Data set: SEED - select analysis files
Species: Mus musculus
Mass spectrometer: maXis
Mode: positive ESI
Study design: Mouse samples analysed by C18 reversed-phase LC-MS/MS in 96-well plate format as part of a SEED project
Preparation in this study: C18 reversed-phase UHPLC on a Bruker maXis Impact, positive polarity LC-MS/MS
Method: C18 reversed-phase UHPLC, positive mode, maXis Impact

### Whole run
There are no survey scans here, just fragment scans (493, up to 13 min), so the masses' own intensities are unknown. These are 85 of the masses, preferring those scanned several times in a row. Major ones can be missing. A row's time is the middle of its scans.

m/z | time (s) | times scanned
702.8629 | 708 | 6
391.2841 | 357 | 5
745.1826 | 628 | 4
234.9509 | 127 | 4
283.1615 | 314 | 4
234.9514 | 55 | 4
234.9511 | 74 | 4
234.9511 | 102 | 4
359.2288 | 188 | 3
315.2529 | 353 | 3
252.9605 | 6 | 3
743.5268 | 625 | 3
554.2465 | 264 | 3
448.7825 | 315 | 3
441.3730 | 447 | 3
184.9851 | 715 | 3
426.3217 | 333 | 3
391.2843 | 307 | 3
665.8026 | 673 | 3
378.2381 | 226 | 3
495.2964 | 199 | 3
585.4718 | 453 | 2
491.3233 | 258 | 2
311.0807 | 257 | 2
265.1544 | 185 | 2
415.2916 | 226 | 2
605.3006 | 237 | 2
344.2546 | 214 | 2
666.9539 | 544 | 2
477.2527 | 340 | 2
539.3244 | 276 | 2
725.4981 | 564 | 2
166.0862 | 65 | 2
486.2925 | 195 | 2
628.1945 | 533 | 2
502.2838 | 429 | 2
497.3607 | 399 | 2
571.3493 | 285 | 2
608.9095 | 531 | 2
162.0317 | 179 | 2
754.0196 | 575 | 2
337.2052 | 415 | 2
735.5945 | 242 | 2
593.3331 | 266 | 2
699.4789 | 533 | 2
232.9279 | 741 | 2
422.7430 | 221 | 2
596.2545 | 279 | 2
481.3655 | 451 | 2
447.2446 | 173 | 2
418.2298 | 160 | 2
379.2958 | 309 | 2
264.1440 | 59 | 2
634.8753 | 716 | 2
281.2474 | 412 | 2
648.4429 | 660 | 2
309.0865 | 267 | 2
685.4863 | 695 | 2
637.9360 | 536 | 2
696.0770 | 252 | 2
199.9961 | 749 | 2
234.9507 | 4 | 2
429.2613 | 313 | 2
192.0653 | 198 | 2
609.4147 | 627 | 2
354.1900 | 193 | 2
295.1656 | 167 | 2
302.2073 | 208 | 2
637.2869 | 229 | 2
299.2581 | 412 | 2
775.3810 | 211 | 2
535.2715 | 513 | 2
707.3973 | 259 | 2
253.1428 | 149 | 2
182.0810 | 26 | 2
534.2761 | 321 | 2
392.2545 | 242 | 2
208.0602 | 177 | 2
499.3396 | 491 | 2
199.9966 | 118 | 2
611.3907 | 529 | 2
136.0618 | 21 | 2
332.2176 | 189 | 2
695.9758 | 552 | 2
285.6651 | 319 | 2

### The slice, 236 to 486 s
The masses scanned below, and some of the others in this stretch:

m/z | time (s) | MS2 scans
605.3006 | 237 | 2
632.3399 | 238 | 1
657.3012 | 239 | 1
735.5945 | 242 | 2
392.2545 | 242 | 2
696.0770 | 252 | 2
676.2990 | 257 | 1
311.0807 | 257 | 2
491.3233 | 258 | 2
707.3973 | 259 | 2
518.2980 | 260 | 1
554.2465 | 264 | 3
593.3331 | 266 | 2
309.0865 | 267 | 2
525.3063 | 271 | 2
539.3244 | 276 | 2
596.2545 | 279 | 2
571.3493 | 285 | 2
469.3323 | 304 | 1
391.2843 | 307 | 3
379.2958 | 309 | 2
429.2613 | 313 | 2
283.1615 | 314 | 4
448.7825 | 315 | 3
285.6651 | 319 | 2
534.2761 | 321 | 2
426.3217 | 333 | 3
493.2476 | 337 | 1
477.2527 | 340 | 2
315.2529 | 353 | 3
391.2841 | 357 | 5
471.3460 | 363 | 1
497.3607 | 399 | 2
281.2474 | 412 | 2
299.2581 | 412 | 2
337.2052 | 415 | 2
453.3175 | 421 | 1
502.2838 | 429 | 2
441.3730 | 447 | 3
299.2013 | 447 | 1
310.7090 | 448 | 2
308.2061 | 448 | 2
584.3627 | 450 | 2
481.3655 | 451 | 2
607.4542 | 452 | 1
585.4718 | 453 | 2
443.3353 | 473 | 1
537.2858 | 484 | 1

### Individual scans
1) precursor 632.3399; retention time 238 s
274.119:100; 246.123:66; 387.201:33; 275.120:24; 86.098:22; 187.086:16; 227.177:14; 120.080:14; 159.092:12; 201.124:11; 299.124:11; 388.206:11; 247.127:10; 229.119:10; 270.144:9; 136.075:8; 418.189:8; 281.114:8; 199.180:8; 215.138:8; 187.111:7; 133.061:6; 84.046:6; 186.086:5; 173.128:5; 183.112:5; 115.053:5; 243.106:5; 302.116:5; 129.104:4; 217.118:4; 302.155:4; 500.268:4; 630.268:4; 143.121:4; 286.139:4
Tentatively CCC(C)C(NC(=O)C(CC(C)C)NC(=O)C(Cc1c[nH]c2ccccc12)NC(=O)C(N)CO)C(=O)NC(CC(N)=O)C(=O)O or a related isomer (C30H45N7O8, [M+H]+). Estimated probability 0.52.
Peak formulas, by exact mass: m/z 120.080 C8H10N+ | m/z 133.061 C4H9N2O3+ | m/z 136.075 C8H10NO+ | m/z 159.092 C10H11N2+ | m/z 183.112 C9H15N2O2+ | m/z 187.086 C9H9N5+• | m/z 187.111 C13H15O+ | m/z 201.124 C9H17N2O3+ | m/z 217.118 C9H17N2O4+ | m/z 246.123 C11H14N6O+• | m/z 274.119 C14H16N3O3+ | m/z 281.114 C13H17N2O5+ | m/z 299.124 C13H19N2O6+ | m/z 302.116 C16H12N7+ | m/z 387.201 C19H31O8+
Chance of each structure for C30H45N7O8 [M+H]+: CCC(C)C(NC(=O)C(CC(C)C)NC(=O)C(Cc1c[nH]c2ccccc12)NC(=O)C(N)CO)C(=O)NC(CC(N)=O)C(=O)O, p=0.13 | CC(C)CC(NC(=O)C(CC(C)C)NC(=O)C(Cc1c[nH]c2ccccc12)NC(=O)C(N)CO)C(=O)NC(CC(N)=O)C(=O)O (in silico), p=0.04 | none of these, p=0.83

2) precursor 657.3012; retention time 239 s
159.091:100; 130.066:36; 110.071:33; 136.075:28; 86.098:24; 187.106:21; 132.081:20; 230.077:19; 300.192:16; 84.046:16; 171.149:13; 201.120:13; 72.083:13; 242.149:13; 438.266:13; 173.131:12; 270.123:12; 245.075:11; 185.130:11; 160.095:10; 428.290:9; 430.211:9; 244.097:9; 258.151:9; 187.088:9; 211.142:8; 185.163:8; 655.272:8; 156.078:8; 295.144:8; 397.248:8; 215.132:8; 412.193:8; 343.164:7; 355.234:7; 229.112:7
Low-mass fragments fit 171.149 C9H19N2O+, 159.091 C10H11N2+, 132.081 C9H10N+, 130.066 C9H8N+, 110.071 C5H8N3+. No formula scored well. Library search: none.

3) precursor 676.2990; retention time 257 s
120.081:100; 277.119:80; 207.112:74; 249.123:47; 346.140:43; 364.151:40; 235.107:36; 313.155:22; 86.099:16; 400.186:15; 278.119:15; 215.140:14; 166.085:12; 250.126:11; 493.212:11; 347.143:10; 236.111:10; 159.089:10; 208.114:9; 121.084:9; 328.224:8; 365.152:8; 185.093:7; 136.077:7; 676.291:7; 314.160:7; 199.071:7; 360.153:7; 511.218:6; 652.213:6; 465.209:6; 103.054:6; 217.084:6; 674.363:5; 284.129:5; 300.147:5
Low-mass fragments fit 120.081 C8H10N+, 103.054 C8H7+. No formula scored well. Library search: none.

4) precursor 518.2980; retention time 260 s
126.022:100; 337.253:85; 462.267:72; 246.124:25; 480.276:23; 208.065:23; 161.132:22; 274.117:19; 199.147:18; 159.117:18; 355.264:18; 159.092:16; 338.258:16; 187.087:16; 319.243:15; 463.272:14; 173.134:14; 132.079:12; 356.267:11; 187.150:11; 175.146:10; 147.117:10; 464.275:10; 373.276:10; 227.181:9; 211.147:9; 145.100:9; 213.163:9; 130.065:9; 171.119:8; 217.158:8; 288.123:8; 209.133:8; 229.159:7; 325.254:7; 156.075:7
Low-mass fragments fit 159.117 C12H15+, 159.092 C10H11N2+, 147.117 C11H15+. No formula scored well. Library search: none.

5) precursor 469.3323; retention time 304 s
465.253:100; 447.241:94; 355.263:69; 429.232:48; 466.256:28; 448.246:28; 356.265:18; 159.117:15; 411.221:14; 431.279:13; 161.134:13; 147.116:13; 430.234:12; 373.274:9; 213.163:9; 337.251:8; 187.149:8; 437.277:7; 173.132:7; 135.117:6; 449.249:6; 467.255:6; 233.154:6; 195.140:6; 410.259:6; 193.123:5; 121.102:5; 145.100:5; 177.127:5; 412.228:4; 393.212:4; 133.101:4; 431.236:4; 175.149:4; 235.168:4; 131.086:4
Low-mass fragments fit 173.132 C13H17+, 159.117 C12H15+, 147.116 C11H15+, 135.117 C10H15+. No formula scored well. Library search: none.

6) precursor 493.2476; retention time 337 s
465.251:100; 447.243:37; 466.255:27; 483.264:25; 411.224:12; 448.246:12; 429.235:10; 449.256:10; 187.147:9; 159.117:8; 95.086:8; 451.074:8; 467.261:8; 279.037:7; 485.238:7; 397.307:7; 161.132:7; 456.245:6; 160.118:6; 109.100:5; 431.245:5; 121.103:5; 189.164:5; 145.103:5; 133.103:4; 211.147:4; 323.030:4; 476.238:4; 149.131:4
Losses from the precursor: CH2O2 to 447.243. Low-mass fragments fit 159.117 C12H15+, 95.086 C7H11+. No formula scored well. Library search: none.

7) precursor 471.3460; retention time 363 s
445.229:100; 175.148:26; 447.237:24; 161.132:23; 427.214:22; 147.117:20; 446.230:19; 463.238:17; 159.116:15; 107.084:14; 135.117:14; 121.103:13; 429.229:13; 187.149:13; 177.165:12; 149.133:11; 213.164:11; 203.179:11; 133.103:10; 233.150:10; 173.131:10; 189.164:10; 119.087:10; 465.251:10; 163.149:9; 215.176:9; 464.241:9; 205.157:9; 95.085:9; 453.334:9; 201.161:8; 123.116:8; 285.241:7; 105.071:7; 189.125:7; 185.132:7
The ion is C30H47O4+. Much of the strong signal is not assigned to this ion.

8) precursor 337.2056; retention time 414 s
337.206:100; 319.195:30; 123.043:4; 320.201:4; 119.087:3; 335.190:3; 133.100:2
Losses from the precursor: H2O to 319.195. Ranked ion formulas (unconfirmed): C17H29N4OS+ 0.10. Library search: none.

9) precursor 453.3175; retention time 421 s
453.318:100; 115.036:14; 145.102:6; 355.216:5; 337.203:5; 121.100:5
Likely formula C24H46O6 ([M+Na]+, ion C24H46NaO6+). A better scan would help confirm this. Estimated probability 0.87.
Peak formulas, by exact mass: m/z 115.036 C3H8NaO3+ | m/z 145.102 C11H13+ | m/z 453.318 C24H46NaO6+ (precursor)

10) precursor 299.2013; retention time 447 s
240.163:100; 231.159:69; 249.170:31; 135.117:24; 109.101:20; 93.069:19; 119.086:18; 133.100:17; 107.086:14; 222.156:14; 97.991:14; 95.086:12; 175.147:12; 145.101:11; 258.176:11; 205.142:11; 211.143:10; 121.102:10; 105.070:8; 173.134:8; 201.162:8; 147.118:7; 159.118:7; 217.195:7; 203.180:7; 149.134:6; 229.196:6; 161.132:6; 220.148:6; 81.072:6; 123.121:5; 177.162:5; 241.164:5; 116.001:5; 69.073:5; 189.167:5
Low-mass fragments fit 135.117 C10H15+, 119.086 C9H11+, 109.101 C8H13+, 107.086 C8H11+, 105.070 C8H9+, 95.086 C7H11+. No formula scored well. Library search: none.

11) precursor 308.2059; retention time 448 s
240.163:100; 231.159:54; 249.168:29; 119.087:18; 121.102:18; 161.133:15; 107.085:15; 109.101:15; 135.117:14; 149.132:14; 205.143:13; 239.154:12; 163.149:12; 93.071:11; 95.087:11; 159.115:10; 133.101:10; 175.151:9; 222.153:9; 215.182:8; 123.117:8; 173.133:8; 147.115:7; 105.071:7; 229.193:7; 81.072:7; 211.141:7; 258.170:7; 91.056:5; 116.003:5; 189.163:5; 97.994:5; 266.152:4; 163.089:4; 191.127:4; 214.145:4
Low-mass fragments fit 173.133 C13H17+, 161.133 C12H17+, 135.117 C10H15+, 123.117 C9H15+, 121.102 C9H13+, 109.101 C8H13+, 107.085 C8H11+. No formula scored well. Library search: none.

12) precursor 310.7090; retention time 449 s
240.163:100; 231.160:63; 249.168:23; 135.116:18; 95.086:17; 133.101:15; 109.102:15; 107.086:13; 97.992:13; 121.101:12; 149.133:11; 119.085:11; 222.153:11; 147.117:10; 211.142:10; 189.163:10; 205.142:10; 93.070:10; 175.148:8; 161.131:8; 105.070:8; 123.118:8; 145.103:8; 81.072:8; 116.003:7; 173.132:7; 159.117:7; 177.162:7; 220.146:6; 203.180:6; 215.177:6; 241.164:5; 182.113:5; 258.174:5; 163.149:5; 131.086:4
Low-mass fragments fit 109.102 C8H13+, 105.070 C8H9+, 93.070 C7H9+. No formula scored well. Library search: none.

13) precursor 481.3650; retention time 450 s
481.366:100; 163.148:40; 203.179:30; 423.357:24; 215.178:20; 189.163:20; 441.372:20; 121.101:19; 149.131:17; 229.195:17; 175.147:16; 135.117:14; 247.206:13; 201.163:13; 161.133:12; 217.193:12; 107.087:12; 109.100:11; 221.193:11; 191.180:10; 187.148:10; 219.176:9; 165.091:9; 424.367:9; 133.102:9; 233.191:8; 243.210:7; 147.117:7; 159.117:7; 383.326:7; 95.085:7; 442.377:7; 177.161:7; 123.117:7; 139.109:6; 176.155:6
Likely formula C30H50O3 ([M+Na]+, ion C30H50NaO3+). Estimated probability 0.86.
Peak formulas, by exact mass: m/z 95.085 C7H11+ | m/z 109.100 C8H13+ | m/z 121.101 C9H13+ | m/z 123.117 C9H15+ | m/z 133.102 C10H13+ | m/z 135.117 C10H15+ | m/z 139.109 C7H16NaO+ | m/z 147.117 C11H15+ | m/z 159.117 C12H15+ | m/z 161.133 C12H17+ | m/z 163.148 C12H19+ | m/z 165.091 C10H13O2+ | m/z 187.148 C14H19+ | m/z 191.180 C14H23+ | m/z 219.176 C15H23O+ | m/z 229.195 C17H25+ | m/z 233.191 C16H25O+ | m/z 243.210 C18H27+ | m/z 247.206 C17H27O+ | m/z 424.367 C28H49NaO+• | m/z 481.366 C30H50NaO3+ (precursor)

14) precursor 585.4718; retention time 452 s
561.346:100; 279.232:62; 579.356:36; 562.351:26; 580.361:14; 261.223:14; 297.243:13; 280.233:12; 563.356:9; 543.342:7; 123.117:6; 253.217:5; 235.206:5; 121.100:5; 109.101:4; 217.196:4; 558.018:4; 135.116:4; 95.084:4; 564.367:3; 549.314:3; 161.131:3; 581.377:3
Ion formula probably C34H65O7+. A better scan would help confirm this. Much of the strong signal is not assigned to this ion.

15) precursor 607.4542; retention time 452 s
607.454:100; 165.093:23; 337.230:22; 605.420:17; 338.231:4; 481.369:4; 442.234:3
The ion is C34H64NaO7+. A better scan would help confirm this.

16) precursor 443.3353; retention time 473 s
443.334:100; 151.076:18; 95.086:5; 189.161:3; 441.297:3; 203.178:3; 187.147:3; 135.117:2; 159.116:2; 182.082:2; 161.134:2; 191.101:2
Low-mass fragments fit 151.076 C9H11O2+, 135.117 C10H15+, 95.086 C7H11+. Ranked ion formulas (unconfirmed): C25H47O6+ 0.15. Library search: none.

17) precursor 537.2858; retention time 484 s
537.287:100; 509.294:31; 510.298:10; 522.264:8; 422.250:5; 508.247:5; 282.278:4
Ion formula probably C33H37N4O3+.

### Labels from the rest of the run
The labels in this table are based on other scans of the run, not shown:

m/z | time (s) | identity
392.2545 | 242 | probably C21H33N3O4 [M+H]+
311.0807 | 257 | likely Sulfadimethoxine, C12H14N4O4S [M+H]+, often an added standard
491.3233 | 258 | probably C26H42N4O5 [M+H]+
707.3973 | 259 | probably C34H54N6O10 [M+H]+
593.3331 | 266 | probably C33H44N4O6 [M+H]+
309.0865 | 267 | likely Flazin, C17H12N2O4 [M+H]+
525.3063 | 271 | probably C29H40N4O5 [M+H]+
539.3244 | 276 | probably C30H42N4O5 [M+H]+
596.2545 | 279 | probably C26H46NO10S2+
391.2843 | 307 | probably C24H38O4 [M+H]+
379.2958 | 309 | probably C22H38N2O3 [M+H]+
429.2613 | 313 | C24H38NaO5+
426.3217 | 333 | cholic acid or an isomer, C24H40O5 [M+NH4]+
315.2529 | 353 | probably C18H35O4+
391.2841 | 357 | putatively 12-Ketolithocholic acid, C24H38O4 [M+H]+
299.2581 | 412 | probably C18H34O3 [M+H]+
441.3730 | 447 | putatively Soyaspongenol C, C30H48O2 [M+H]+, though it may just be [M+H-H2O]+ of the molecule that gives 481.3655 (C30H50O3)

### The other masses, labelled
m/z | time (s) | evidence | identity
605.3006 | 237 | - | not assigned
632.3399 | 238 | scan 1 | tentatively CCC(C)C(NC(=O)C(CC(C)C)NC(=O)C(Cc1c[nH]c2ccccc12)NC(=O)C(N)CO)C(=O)NC(CC(N)=O)C(=O)O or an isomer, C30H45N7O8 [M+H]+
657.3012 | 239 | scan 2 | not assigned
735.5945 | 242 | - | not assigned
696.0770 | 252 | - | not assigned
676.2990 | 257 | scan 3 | not assigned
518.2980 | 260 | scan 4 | not assigned
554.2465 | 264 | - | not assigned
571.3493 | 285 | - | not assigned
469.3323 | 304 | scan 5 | not assigned
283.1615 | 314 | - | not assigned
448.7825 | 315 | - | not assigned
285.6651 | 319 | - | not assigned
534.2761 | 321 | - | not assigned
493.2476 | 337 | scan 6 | not assigned
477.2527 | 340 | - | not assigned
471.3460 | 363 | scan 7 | probably C30H47O4+ (the spectrum may be mixed)
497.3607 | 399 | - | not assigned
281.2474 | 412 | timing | probably [M+H-H2O]+ of the molecule that gives 299.2581 (C18H34O3)
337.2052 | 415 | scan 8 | not assigned
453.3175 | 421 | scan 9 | probably C24H46O6 [M+Na]+
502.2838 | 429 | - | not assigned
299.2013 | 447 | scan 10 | not assigned
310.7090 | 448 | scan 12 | not assigned
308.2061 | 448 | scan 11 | not assigned
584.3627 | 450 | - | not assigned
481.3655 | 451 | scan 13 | probably C30H50O3 [M+Na]+
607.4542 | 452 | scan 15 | probably C34H64NaO7+
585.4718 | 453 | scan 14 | tentatively C34H65O7+ (the spectrum may be mixed)
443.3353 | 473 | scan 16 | not assigned
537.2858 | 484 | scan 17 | tentatively C33H37N4O3+

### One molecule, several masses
- At 412 s, 2 masses probably come from one molecule, C18H34O3: 299.2581 [M+H]+ and 281.2474 [M+H-H2O]+.